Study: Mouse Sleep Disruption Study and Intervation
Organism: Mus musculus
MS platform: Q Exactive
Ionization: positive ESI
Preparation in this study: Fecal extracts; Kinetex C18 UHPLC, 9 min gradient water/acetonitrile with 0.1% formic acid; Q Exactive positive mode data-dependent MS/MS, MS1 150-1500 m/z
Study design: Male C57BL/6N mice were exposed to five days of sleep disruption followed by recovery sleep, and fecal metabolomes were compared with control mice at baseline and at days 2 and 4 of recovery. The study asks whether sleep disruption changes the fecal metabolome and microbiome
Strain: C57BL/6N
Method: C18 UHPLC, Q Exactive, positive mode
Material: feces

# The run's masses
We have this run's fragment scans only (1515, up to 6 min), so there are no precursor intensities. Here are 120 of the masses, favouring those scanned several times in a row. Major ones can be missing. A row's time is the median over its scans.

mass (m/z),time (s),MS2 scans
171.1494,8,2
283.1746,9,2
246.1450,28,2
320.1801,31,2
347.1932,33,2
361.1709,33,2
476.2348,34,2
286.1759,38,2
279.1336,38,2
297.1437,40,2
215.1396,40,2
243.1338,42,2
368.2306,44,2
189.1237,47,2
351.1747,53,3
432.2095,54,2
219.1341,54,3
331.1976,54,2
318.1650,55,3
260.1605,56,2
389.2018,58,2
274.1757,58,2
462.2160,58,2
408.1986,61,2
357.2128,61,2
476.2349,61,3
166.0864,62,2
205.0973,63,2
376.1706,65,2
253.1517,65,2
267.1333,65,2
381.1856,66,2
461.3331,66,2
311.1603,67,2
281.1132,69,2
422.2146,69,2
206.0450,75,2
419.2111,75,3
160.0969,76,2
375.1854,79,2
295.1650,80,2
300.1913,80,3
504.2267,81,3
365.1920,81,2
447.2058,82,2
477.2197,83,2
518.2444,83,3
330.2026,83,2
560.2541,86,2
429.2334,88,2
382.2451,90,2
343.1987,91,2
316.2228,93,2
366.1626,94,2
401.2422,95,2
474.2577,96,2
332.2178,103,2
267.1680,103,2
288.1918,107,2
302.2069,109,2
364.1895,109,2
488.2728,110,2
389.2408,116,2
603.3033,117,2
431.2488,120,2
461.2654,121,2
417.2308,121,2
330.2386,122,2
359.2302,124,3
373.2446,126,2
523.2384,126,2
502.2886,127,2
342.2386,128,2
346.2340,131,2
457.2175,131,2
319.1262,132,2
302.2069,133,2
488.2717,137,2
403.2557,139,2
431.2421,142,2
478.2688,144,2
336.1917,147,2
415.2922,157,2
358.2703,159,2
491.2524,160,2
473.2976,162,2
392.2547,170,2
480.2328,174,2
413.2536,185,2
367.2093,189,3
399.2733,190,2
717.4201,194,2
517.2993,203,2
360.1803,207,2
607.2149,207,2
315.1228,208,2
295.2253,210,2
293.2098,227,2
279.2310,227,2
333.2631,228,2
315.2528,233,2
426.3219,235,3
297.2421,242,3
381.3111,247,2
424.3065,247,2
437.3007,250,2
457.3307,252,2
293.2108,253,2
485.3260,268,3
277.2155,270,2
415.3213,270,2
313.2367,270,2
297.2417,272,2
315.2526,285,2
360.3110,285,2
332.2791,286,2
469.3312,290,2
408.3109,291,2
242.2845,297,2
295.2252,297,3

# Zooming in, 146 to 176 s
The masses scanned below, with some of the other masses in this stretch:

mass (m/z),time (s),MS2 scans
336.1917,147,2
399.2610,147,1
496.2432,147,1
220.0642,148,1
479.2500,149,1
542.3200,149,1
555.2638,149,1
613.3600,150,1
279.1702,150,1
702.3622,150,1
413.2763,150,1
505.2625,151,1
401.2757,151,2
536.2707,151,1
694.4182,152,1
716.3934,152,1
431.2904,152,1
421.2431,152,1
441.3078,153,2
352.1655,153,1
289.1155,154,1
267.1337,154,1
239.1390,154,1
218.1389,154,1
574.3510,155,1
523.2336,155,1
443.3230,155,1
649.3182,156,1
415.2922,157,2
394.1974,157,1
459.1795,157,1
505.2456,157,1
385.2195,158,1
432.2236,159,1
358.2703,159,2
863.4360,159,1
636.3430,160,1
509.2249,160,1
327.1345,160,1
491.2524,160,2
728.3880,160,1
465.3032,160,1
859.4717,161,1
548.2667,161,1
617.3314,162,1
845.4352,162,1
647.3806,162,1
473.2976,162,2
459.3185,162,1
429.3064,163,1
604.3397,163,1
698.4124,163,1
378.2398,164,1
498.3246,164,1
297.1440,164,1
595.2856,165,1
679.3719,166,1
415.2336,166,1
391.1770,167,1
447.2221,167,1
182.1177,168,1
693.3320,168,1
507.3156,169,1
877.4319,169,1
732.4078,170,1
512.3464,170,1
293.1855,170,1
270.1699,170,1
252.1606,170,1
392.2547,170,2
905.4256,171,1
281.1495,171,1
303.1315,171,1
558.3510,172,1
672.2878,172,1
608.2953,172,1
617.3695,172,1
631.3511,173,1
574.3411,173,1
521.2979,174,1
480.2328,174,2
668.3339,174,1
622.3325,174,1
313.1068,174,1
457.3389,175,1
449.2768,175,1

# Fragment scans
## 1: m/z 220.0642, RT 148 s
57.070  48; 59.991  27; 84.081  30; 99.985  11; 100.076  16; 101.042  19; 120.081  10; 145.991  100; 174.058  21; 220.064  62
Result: Ion C8H14NO4S+, likely [M+H]+ of C8H13NO4S; structure open.
Fragment ions: 57.070 C4H9+; 59.991 CH2NS+; 84.081 C5H10N+; 99.985 C3H2NOS+; 100.076 C5H10NO+; 101.042 C5H9S+; 145.991 C4H4NO3S+ (C4H10O lost); 174.058 C7H12NO2S+ (CH2O2 lost); 220.064 C8H14NO4S+ precursor

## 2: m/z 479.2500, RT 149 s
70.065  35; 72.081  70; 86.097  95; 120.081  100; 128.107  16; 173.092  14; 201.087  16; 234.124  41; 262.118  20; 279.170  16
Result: Ion C23H35N4O7+, likely [M+H]+ of C23H34N4O7; structure open.
Fragment ions: 70.065 C4H8N+; 72.081 C4H10N+; 86.097 C5H12N+; 128.107 C7H14NO+; 173.092 C7H13N2O3+; 201.087 C8H13N2O4+; 234.124 C12H16N3O2+; 262.118 C13H16N3O3+; 279.170 C15H23N2O3+

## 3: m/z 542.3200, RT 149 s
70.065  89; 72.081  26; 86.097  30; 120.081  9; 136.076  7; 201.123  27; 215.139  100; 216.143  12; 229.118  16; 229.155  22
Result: Tentatively CC(C)CC(N)C(=O)NC(CC(=O)O)C(=O)NC(C(=O)N1CCCC1C(=O)NC(C(=O)O)C(C)C)C(C)C or a related isomer (C25H43N5O8, [M+H]+).
Fragment ions: 70.065 C4H8N+; 72.081 C4H10N+; 86.097 C5H12N+; 136.076 C8H10NO+; 201.123 C9H17N2O3+; 215.139 C10H19N2O3+; 229.118 C10H17N2O4+; 229.155 C11H21N2O3+
Candidates for C25H43N5O8 [M+H]+, with the chance of each: 0.11 CC(C)CC(N)C(=O)NC(CC(=O)O)C(=O)NC(C(=O)N1CCCC1C(=O)NC(C(=O)O)C(C)C)C(C)C; 0.05 CC(C)CC(NC(=O)C(N)CC(=O)O)C(=O)NC(C(=O)N1CCCC1C(=O)NC(C(=O)O)C(C)C)C(C)C (in silico); 0.03 CCC(C)C(NC(=O)C(N)CC(=O)O)C(=O)NC(C(=O)N1CCCC1C(=O)NC(C(=O)O)C(C)C)C(C)C (in silico); 0.81 not listed

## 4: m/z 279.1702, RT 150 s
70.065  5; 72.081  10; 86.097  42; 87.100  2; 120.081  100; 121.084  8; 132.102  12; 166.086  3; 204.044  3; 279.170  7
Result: Neutral formula C15H22N2O3 ([M+H]+); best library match H-Phe-Leu-OH, SMILES CC(C)CC(NC(=O)C(N)Cc1ccccc1)C(=O)O. Could also be Phenylalanylisoleucine (CCC(C)C(NC(=O)C(N)Cc1ccccc1)C(=O)O).
Fragment ions: 70.065 C4H8N+; 72.081 C4H10N+; 86.097 C5H12N+; 132.102 C6H14NO2+; 279.170 C15H23N2O3+ precursor

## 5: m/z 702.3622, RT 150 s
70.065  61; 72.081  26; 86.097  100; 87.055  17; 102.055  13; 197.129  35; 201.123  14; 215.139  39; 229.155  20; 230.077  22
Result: By mass alone: 102.055 C4H8NO2+, 87.055 C3H7N2O+, 86.097 C5H12N+, 72.081 C4H10N+, 70.065 C4H8N+. Possible markers: 70.065 (proline immonium).

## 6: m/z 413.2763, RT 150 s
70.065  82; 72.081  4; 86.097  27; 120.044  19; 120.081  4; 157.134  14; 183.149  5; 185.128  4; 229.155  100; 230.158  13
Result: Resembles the [M+H]+ spectrum of diprotin A (CCC(C)C(N)C(=O)N1CCCC1C(=O)NC(C(=O)O)C(C)CC, m/z 342.2387); the precursor differs by +C3H5NO. That gives C20H36N4O5 ([M+H]+). Treat the relationship as a lead only.
Fragment ions: 70.065 C4H8N+; 72.081 C4H10N+; 86.097 C5H12N+; 157.134 C8H17N2O+; 183.149 C10H19N2O+; 229.155 C11H21N2O3+

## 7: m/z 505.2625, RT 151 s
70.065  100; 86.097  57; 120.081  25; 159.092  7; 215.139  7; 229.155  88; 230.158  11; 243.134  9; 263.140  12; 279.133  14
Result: Ion C25H37N4O7+, likely [M+H]+ of C25H36N4O7; structure open.
Fragment ions: 70.065 C4H8N+; 86.097 C5H12N+; 159.092 C10H11N2+; 215.139 C10H19N2O3+; 229.155 C11H21N2O3+; 243.134 C11H19N2O4+; 263.140 C14H19N2O3+; 279.133 C14H19N2O4+

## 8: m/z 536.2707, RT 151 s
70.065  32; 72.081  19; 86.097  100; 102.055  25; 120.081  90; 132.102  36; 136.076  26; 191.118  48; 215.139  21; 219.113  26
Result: Ion C25H38N5O8+, likely [M+H]+ of C25H37N5O8; structure open.
Fragment ions: 70.065 C4H8N+; 72.081 C4H10N+; 86.097 C5H12N+; 102.055 C4H8NO2+; 132.102 C6H14NO2+; 136.076 C8H10NO+; 191.118 C11H15N2O+; 215.139 C10H19N2O3+; 219.113 C12H15N2O2+
Candidates for C25H37N5O8 [M+H]+, with the chance of each: 0.15 CC(C)CC(NC(=O)C(N)CCC(=O)O)C(=O)NC(CCC(N)=O)C(=O)NC(Cc1ccccc1)C(=O)O (in silico); 0.85 not listed

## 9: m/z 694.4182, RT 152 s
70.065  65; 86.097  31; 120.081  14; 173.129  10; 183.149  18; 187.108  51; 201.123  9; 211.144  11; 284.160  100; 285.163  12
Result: By mass alone: 86.097 C5H12N+, 70.065 C4H8N+. Possible markers: 86.097 (leucine or isoleucine immonium), 70.065 (proline immonium).

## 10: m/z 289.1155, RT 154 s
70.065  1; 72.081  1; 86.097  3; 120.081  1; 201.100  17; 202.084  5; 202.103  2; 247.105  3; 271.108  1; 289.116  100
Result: Ion C13H18N2NaO4+, likely [M+Na]+ of C13H18N2O4; structure open.
Fragment ions: 70.065 C4H8N+; 72.081 C4H10N+; 86.097 C5H12N+; 201.100 C10H14N2NaO+ (C3H4O3 lost); 202.084 C10H13NNaO2+ (C3H5NO2 lost); 247.105 C11H16N2NaO3+ (C2H2O lost); 289.116 C13H18N2NaO4+ precursor

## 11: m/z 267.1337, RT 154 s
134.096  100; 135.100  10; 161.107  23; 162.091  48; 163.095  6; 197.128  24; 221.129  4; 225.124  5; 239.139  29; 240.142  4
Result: Elutes with scan 10, and together they fit one molecule, C13H18N2O4, as [M+Na]+ there and [M+H]+ here. That would make the ion C13H19N2O4+.
Fragment ions: 134.096 C9H12N+; 161.107 C10H13N2+; 162.091 C10H12NO+; 197.128 C10H17N2O2+ (C3H2O2 lost); 221.129 C12H17N2O2+ (CH2O2 lost); 225.124 C11H17N2O3+ (C2H2O lost); 239.139 C12H19N2O3+ (CO lost)
Candidates for C13H18N2O4 [M+H]+, with the chance of each: 0.19 CC(=O)NC(CCCCn1cccc1C=O)C(=O)O (in silico); 0.81 not listed

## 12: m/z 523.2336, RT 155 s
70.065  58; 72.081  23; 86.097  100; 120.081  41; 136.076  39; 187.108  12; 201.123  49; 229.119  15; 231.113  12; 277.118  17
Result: By mass alone: 86.097 C5H12N+, 72.081 C4H10N+, 70.065 C4H8N+. Possible markers: 86.097 (leucine or isoleucine immonium), 70.065 (proline immonium).

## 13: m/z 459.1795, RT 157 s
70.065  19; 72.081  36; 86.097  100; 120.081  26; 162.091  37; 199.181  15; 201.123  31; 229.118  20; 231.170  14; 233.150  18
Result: Formula candidates: C20H31N2O8S+ 0.16. By mass alone: 86.097 C5H12N+, 72.081 C4H10N+, 70.065 C4H8N+. Possible markers: 86.097 (leucine or isoleucine immonium), 70.065 (proline immonium).

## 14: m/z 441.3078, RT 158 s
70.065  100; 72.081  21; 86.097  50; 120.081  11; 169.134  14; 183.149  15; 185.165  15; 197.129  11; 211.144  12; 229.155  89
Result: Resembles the [M+H]+ spectrum of diprotin A (CCC(C)C(N)C(=O)N1CCCC1C(=O)NC(C(=O)O)C(C)CC, m/z 342.2387); the precursor differs by +C5H9NO. Ion C22H41N4O5+, neutral C22H40N4O5. Likely change: a valine-size residue added. The formula is firmer than the structure.
Fragment ions: 70.065 C4H8N+; 72.081 C4H10N+; 86.097 C5H12N+; 169.134 C9H17N2O+; 183.149 C10H19N2O+; 185.165 C10H21N2O+; 197.129 C10H17N2O2+; 211.144 C11H19N2O2+; 229.155 C11H21N2O3+

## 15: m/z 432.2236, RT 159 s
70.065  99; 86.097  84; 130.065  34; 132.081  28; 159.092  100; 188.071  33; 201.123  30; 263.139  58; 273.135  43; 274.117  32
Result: Tentatively CCC(C)C(NC(=O)C(CC(N)=O)NC(=O)C(N)Cc1c[nH]c2ccccc12)C(=O)O or a related isomer (C21H29N5O5, [M+H]+).
Fragment ions: 70.065 C4H8N+; 86.097 C5H12N+; 130.065 C9H8N+; 132.081 C9H10N+; 159.092 C10H11N2+; 188.071 C11H10NO2+; 201.123 C9H17N2O3+; 263.139 C14H19N2O3+; 273.135 C14H17N4O2+

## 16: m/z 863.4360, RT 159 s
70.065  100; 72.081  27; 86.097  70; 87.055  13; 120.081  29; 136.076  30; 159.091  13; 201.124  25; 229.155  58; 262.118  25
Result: Elutes with scan 15, and together they fit one molecule, C21H29N5O5, as [M+H]+ there and [2M+H]+ here. Without that clue: By mass alone: 159.091 C10H11N2+, 87.055 C3H7N2O+, 86.097 C5H12N+, 72.081 C4H10N+, 70.065 C4H8N+. Possible markers: 86.097 (leucine or isoleucine immonium), 70.065 (proline immonium).

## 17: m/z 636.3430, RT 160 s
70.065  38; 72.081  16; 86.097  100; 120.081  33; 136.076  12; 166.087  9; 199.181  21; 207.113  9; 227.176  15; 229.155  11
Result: By mass alone: 86.097 C5H12N+, 72.081 C4H10N+, 70.065 C4H8N+. Possible markers: 86.097 (leucine or isoleucine immonium), 70.065 (proline immonium).

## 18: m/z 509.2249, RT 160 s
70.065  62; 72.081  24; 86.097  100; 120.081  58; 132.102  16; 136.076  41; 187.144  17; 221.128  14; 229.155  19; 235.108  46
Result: Ion C23H33N4O9+, likely [M+H]+ of C23H32N4O9; structure open. Class: Polypeptides.
Fragment ions: 70.065 C4H8N+; 72.081 C4H10N+; 86.097 C5H12N+; 132.102 C6H14NO2+; 136.076 C8H10NO+; 187.144 C9H19N2O2+; 221.128 C12H17N2O2+; 229.155 C11H21N2O3+; 235.108 C12H15N2O3+

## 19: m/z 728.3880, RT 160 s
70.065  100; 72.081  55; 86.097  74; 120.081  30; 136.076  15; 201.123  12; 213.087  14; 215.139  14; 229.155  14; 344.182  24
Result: By mass alone: 136.076 C8H10NO+, 86.097 C5H12N+, 72.081 C4H10N+, 70.065 C4H8N+. Possible markers: 136.076 (tyrosine immonium), 86.097 (leucine or isoleucine immonium), 70.065 (proline immonium).

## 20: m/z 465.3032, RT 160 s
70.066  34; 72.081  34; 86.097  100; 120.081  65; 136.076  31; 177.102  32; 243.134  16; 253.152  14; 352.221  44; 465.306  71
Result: Ion formula probably C22H42N4NaO5+. This ion alone may not settle the call.
Fragment ions: 70.066 C4H8N+; 72.081 C4H10N+; 86.097 C5H12N+; 136.076 C8H10NO+; 177.102 C10H13N2O+; 243.134 C11H19N2O4+; 253.152 C11H22N2NaO3+; 352.221 C16H31N3NaO4+; 465.306 C22H42N4NaO5+ precursor

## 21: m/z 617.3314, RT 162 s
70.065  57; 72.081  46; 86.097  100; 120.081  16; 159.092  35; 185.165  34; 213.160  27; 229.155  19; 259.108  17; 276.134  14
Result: By mass alone: 159.092 C10H11N2+, 86.097 C5H12N+, 72.081 C4H10N+, 70.065 C4H8N+. Possible markers: 159.092 (tryptophan immonium), 86.097 (leucine or isoleucine immonium), 70.065 (proline immonium).

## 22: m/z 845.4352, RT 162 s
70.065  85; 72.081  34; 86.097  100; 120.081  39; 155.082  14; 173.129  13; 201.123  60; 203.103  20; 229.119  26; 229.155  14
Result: Ion formula probably C47H57N8O7+.
Fragment ions: 70.065 C4H8N+; 72.081 C4H10N+; 86.097 C5H12N+; 155.082 C7H11N2O2+; 173.129 C8H17N2O2+; 201.123 C9H17N2O3+; 203.103 C8H15N2O4+; 229.155 C11H21N2O3+

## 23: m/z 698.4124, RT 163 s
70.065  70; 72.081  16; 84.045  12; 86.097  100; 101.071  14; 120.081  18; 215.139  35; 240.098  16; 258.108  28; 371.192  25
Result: By mass alone: 101.071 C4H9N2O+, 86.097 C5H12N+, 84.045 C4H6NO+, 72.081 C4H10N+, 70.065 C4H8N+. Possible markers: 86.097 (leucine or isoleucine immonium), 70.065 (proline immonium).

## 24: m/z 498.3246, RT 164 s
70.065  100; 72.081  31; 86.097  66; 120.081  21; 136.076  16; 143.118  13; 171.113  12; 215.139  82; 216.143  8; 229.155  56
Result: Ion C24H44N5O6+, likely [M+H]+ of C24H43N5O6; structure open.
Fragment ions: 70.065 C4H8N+; 72.081 C4H10N+; 86.097 C5H12N+; 136.076 C8H10NO+; 143.118 C7H15N2O+; 171.113 C8H15N2O2+; 215.139 C10H19N2O3+; 229.155 C11H21N2O3+

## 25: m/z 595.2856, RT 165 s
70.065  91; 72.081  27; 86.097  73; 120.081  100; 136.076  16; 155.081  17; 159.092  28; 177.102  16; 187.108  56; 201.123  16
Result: Formula candidates: C29H43N2O11+ 0.11. By mass alone: 159.092 C10H11N2+, 86.097 C5H12N+, 72.081 C4H10N+, 70.065 C4H8N+. Possible markers: 159.092 (tryptophan immonium), 86.097 (leucine or isoleucine immonium), 70.065 (proline immonium).

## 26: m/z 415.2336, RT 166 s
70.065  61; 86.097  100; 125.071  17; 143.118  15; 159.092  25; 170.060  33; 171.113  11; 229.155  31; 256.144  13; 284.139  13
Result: Ion C22H31N4O4+, likely [M+H]+ of C22H30N4O4; structure open.
Fragment ions: 70.065 C4H8N+; 86.097 C5H12N+; 125.071 C6H9N2O+; 143.118 C7H15N2O+; 159.092 C10H11N2+; 170.060 C11H8NO+; 171.113 C8H15N2O2+; 229.155 C11H21N2O3+; 256.144 C15H18N3O+; 284.139 C16H18N3O2+
Candidates for C22H30N4O4 [M+H]+, with the chance of each: 0.49 CCC(C)C(NC(=O)C1CCCN1C(=O)C(N)Cc1c[nH]c2ccccc12)C(=O)O; 0.05 CC(C)CC(NC(=O)C1CCCN1C(=O)C(N)Cc1c[nH]c2ccccc12)C(=O)O; 0.46 not listed

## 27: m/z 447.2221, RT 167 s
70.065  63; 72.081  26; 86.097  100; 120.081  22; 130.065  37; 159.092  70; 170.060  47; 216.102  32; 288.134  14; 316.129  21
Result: Tentatively CCC(C)C(NC(=O)C(CCC(=O)O)NC(=O)C(N)Cc1c[nH]c2ccccc12)C(=O)O or a related isomer (C22H30N4O6, [M+H]+). Class: Polypeptides.
Fragment ions: 70.065 C4H8N+; 72.081 C4H10N+; 86.097 C5H12N+; 130.065 C9H8N+; 159.092 C10H11N2+; 170.060 C11H8NO+; 216.102 C13H14NO2+; 288.134 C15H18N3O3+; 316.129 C16H18N3O4+
Candidates for C22H30N4O6 [M+H]+, with the chance of each: 0.25 CCC(C)C(NC(=O)C(CCC(=O)O)NC(=O)C(N)Cc1c[nH]c2ccccc12)C(=O)O; 0.06 CC(C)CC(NC(=O)C(CCC(=O)O)NC(=O)C(N)Cc1c[nH]c2ccccc12)C(=O)O; 0.69 not listed

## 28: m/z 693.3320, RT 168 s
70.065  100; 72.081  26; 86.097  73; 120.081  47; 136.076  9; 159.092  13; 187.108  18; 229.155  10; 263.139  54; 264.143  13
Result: By mass alone: 159.092 C10H11N2+, 86.097 C5H12N+, 72.081 C4H10N+, 70.065 C4H8N+. Possible markers: 86.097 (leucine or isoleucine immonium), 70.065 (proline immonium).

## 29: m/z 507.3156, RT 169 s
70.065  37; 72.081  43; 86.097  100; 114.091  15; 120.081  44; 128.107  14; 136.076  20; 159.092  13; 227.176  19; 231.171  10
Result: By mass alone: 159.092 C10H11N2+, 86.097 C5H12N+, 72.081 C4H10N+, 70.065 C4H8N+. Possible markers: 86.097 (leucine or isoleucine immonium), 70.065 (proline immonium).

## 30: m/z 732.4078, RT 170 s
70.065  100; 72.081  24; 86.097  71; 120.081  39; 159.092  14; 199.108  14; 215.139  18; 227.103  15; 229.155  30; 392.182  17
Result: By mass alone: 159.092 C10H11N2+, 86.097 C5H12N+, 72.081 C4H10N+, 70.065 C4H8N+. Possible markers: 86.097 (leucine or isoleucine immonium), 70.065 (proline immonium).

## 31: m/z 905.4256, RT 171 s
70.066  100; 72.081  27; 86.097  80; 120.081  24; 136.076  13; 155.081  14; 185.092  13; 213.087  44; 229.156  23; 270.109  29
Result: By mass alone: 86.097 C5H12N+, 72.081 C4H10N+, 70.066 C4H8N+. Possible markers: 86.097 (leucine or isoleucine immonium), 70.066 (proline immonium).

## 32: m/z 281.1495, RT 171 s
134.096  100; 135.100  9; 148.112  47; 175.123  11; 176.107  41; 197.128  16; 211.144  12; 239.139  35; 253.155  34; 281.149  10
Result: Ion C14H21N2O4+, likely [M+H]+ of C14H20N2O4; structure open. Class: Carboxylic acids and derivatives.
Fragment ions: 134.096 C9H12N+; 148.112 C10H14N+; 175.123 C11H15N2+; 176.107 C11H14NO+; 197.128 C10H17N2O2+ (C4H4O2 lost); 211.144 C11H19N2O2+ (C3H2O2 lost); 239.139 C12H19N2O3+ (C2H2O lost); 253.155 C13H21N2O3+ (CO lost); 281.149 C14H21N2O4+ precursor
Candidates for C14H20N2O4 [M+H]+, with the chance of each: 0.14 CC(=O)NC(CCCCn1c(C)ccc1C=O)C(=O)O (in silico); 0.09 CC(=O)NC1C=CC(CCC(NC(C)=O)C(=O)O)C=C1; 0.04 CC(=O)NC(CCCCn1cccc1C(C)=O)C(=O)O (in silico); 0.73 not listed

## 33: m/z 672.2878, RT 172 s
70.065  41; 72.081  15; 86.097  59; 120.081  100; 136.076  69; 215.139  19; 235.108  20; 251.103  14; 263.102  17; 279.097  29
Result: Ion formula probably C32H42N5O11+.
Fragment ions: 70.065 C4H8N+; 72.081 C4H10N+; 86.097 C5H12N+; 136.076 C8H10NO+; 215.139 C10H19N2O3+; 235.108 C12H15N2O3+; 251.103 C12H15N2O4+; 263.102 C13H15N2O4+; 279.097 C13H15N2O5+
Candidates for C32H41N5O11 [M+H]+, with the chance of each: 0.09 CC(C)CC(N)C(=O)NC(CC(=O)O)C(=O)NC(Cc1ccc(O)cc1)C(=O)NC(Cc1ccccc1)C(=O)NC(CC(=O)O)C(=O)O (in silico); 0.03 CCC(C)C(NC(=O)C(Cc1ccc(O)cc1)NC(=O)C(Cc1ccccc1)NC(=O)C(N)CC(=O)O)C(=O)NC(CC(=O)O)C(=O)O (in silico); 0.88 not listed

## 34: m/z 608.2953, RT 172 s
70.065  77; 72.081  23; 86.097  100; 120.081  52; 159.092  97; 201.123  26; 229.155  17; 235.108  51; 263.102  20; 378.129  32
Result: By mass alone: 159.092 C10H11N2+, 86.097 C5H12N+, 72.081 C4H10N+, 70.065 C4H8N+. Possible markers: 159.092 (tryptophan immonium), 86.097 (leucine or isoleucine immonium), 70.065 (proline immonium).

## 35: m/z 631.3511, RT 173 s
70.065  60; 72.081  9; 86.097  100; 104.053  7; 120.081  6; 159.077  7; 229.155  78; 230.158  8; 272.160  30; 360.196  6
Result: By mass alone: 86.097 C5H12N+, 72.081 C4H10N+, 70.065 C4H8N+. Possible markers: 86.097 (leucine or isoleucine immonium), 70.065 (proline immonium).

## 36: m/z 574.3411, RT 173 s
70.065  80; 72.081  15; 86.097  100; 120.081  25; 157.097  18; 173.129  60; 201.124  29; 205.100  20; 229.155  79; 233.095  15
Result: Ion formula probably C26H48N5O9+. This scan alone may not settle the call.
Fragment ions: 70.065 C4H8N+; 72.081 C4H10N+; 86.097 C5H12N+; 157.097 C7H13N2O2+; 173.129 C8H17N2O2+; 201.124 C9H17N2O3+; 205.100 C16H13+; 229.155 C11H21N2O3+; 233.095 C17H13O+

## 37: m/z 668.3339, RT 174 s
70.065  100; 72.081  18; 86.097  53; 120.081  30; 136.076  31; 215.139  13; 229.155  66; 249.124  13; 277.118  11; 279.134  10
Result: By mass alone: 86.097 C5H12N+, 72.081 C4H10N+, 70.065 C4H8N+. Possible markers: 86.097 (leucine or isoleucine immonium), 70.065 (proline immonium).

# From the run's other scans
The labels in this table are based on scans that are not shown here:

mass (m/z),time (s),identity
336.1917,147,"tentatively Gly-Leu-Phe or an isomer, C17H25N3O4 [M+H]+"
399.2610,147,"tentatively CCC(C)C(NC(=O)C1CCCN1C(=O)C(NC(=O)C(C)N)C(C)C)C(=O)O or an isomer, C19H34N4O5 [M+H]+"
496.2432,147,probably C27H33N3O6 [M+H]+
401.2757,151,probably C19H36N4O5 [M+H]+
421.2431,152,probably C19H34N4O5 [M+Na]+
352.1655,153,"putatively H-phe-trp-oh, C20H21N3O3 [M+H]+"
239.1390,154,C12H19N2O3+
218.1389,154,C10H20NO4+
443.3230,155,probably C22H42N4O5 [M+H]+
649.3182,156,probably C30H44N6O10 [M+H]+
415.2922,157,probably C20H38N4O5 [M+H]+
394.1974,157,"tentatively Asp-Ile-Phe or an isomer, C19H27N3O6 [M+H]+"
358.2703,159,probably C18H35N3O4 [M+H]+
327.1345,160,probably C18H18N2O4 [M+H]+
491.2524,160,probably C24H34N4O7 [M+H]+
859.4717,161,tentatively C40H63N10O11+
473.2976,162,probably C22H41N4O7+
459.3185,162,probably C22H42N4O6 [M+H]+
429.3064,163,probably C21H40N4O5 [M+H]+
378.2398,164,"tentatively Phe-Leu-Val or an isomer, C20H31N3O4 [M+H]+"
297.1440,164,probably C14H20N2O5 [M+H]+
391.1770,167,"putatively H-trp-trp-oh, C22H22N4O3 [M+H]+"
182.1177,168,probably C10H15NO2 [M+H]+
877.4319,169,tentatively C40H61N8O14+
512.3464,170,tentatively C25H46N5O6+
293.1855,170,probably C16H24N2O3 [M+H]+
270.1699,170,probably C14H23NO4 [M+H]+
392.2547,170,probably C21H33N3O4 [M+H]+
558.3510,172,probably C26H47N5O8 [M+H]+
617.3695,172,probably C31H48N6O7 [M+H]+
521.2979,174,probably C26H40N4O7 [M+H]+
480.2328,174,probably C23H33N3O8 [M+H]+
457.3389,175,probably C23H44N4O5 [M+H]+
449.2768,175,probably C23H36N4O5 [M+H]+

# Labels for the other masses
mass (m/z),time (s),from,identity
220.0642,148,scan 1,probably C8H13NO4S [M+H]+
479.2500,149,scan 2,probably C23H34N4O7 [M+H]+
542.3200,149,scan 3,"tentatively CC(C)CC(N)C(=O)NC(CC(=O)O)C(=O)NC(C(=O)N1CCCC1C(=O)NC(C(=O)O)C(C)C)C(C)C or an isomer, C25H43N5O8 [M+H]+"
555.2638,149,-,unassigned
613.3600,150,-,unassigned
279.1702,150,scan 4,"putatively H-Phe-Leu-OH or an isomer, C15H22N2O3 [M+H]+"
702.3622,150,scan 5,unassigned
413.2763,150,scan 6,probably C20H36N4O5 [M+H]+
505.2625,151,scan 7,probably C25H36N4O7 [M+H]+
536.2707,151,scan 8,probably C25H37N5O8 [M+H]+
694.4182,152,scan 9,unassigned
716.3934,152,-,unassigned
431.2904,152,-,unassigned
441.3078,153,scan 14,probably C22H40N4O5 [M+H]+
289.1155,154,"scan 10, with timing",probably [M+Na]+ of the molecule that gives 267.1337 (C13H18N2O4)
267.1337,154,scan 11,probably C13H18N2O4 [M+H]+
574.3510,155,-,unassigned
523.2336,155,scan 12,unassigned
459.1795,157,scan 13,unassigned
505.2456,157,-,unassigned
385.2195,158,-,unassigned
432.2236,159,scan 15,"tentatively CCC(C)C(NC(=O)C(CC(N)=O)NC(=O)C(N)Cc1c[nH]c2ccccc12)C(=O)O or an isomer, C21H29N5O5 [M+H]+"
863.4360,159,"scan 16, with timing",probably [2M+H]+ of the molecule that gives 432.2236 (C21H29N5O5)
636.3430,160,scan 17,unassigned
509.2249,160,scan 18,probably C23H32N4O9 [M+H]+
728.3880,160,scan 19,unassigned
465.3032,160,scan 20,tentatively C22H42N4NaO5+
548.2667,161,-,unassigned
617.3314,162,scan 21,unassigned
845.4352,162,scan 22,tentatively C47H57N8O7+
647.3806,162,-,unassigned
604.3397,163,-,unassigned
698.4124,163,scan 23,unassigned
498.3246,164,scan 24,probably C24H43N5O6 [M+H]+
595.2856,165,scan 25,unassigned
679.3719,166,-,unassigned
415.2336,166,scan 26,probably C22H30N4O4 [M+H]+
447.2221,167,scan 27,"tentatively CCC(C)C(NC(=O)C(CCC(=O)O)NC(=O)C(N)Cc1c[nH]c2ccccc12)C(=O)O or an isomer, C22H30N4O6 [M+H]+"
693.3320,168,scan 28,unassigned
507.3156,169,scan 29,unassigned
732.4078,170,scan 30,unassigned
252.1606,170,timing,probably [M+H-H2O]+ of the molecule that gives 270.1699 (C14H23NO4)
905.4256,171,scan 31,unassigned
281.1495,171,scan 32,probably C14H20N2O4 [M+H]+
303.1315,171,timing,probably [M+Na]+ of the molecule that gives 281.1495 (C14H20N2O4)
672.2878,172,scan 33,tentatively C32H42N5O11+
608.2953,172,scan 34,unassigned
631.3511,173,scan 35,unassigned
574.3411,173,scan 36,tentatively C26H48N5O9+
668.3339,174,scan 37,unassigned
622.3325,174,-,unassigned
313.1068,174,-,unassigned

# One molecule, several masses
- At 154 s, 2 masses probably come from one molecule, C13H18N2O4: 267.1337 [M+H]+ and 289.1155 [M+Na]+.
- At 159 s, 2 masses probably come from one molecule, tentatively CCC(C)C(NC(=O)C(CC(N)=O)NC(=O)C(N)Cc1c[nH]c2ccccc12)C(=O)O or an isomer (C21H29N5O5): 432.2236 [M+H]+ and 863.4360 [2M+H]+.
- At 170 s, 2 masses probably come from one molecule, C14H23NO4: 270.1699 [M+H]+ and 252.1606 [M+H-H2O]+.
- At 171 s, 2 masses probably come from one molecule, C14H20N2O4: 281.1495 [M+H]+ and 303.1315 [M+Na]+.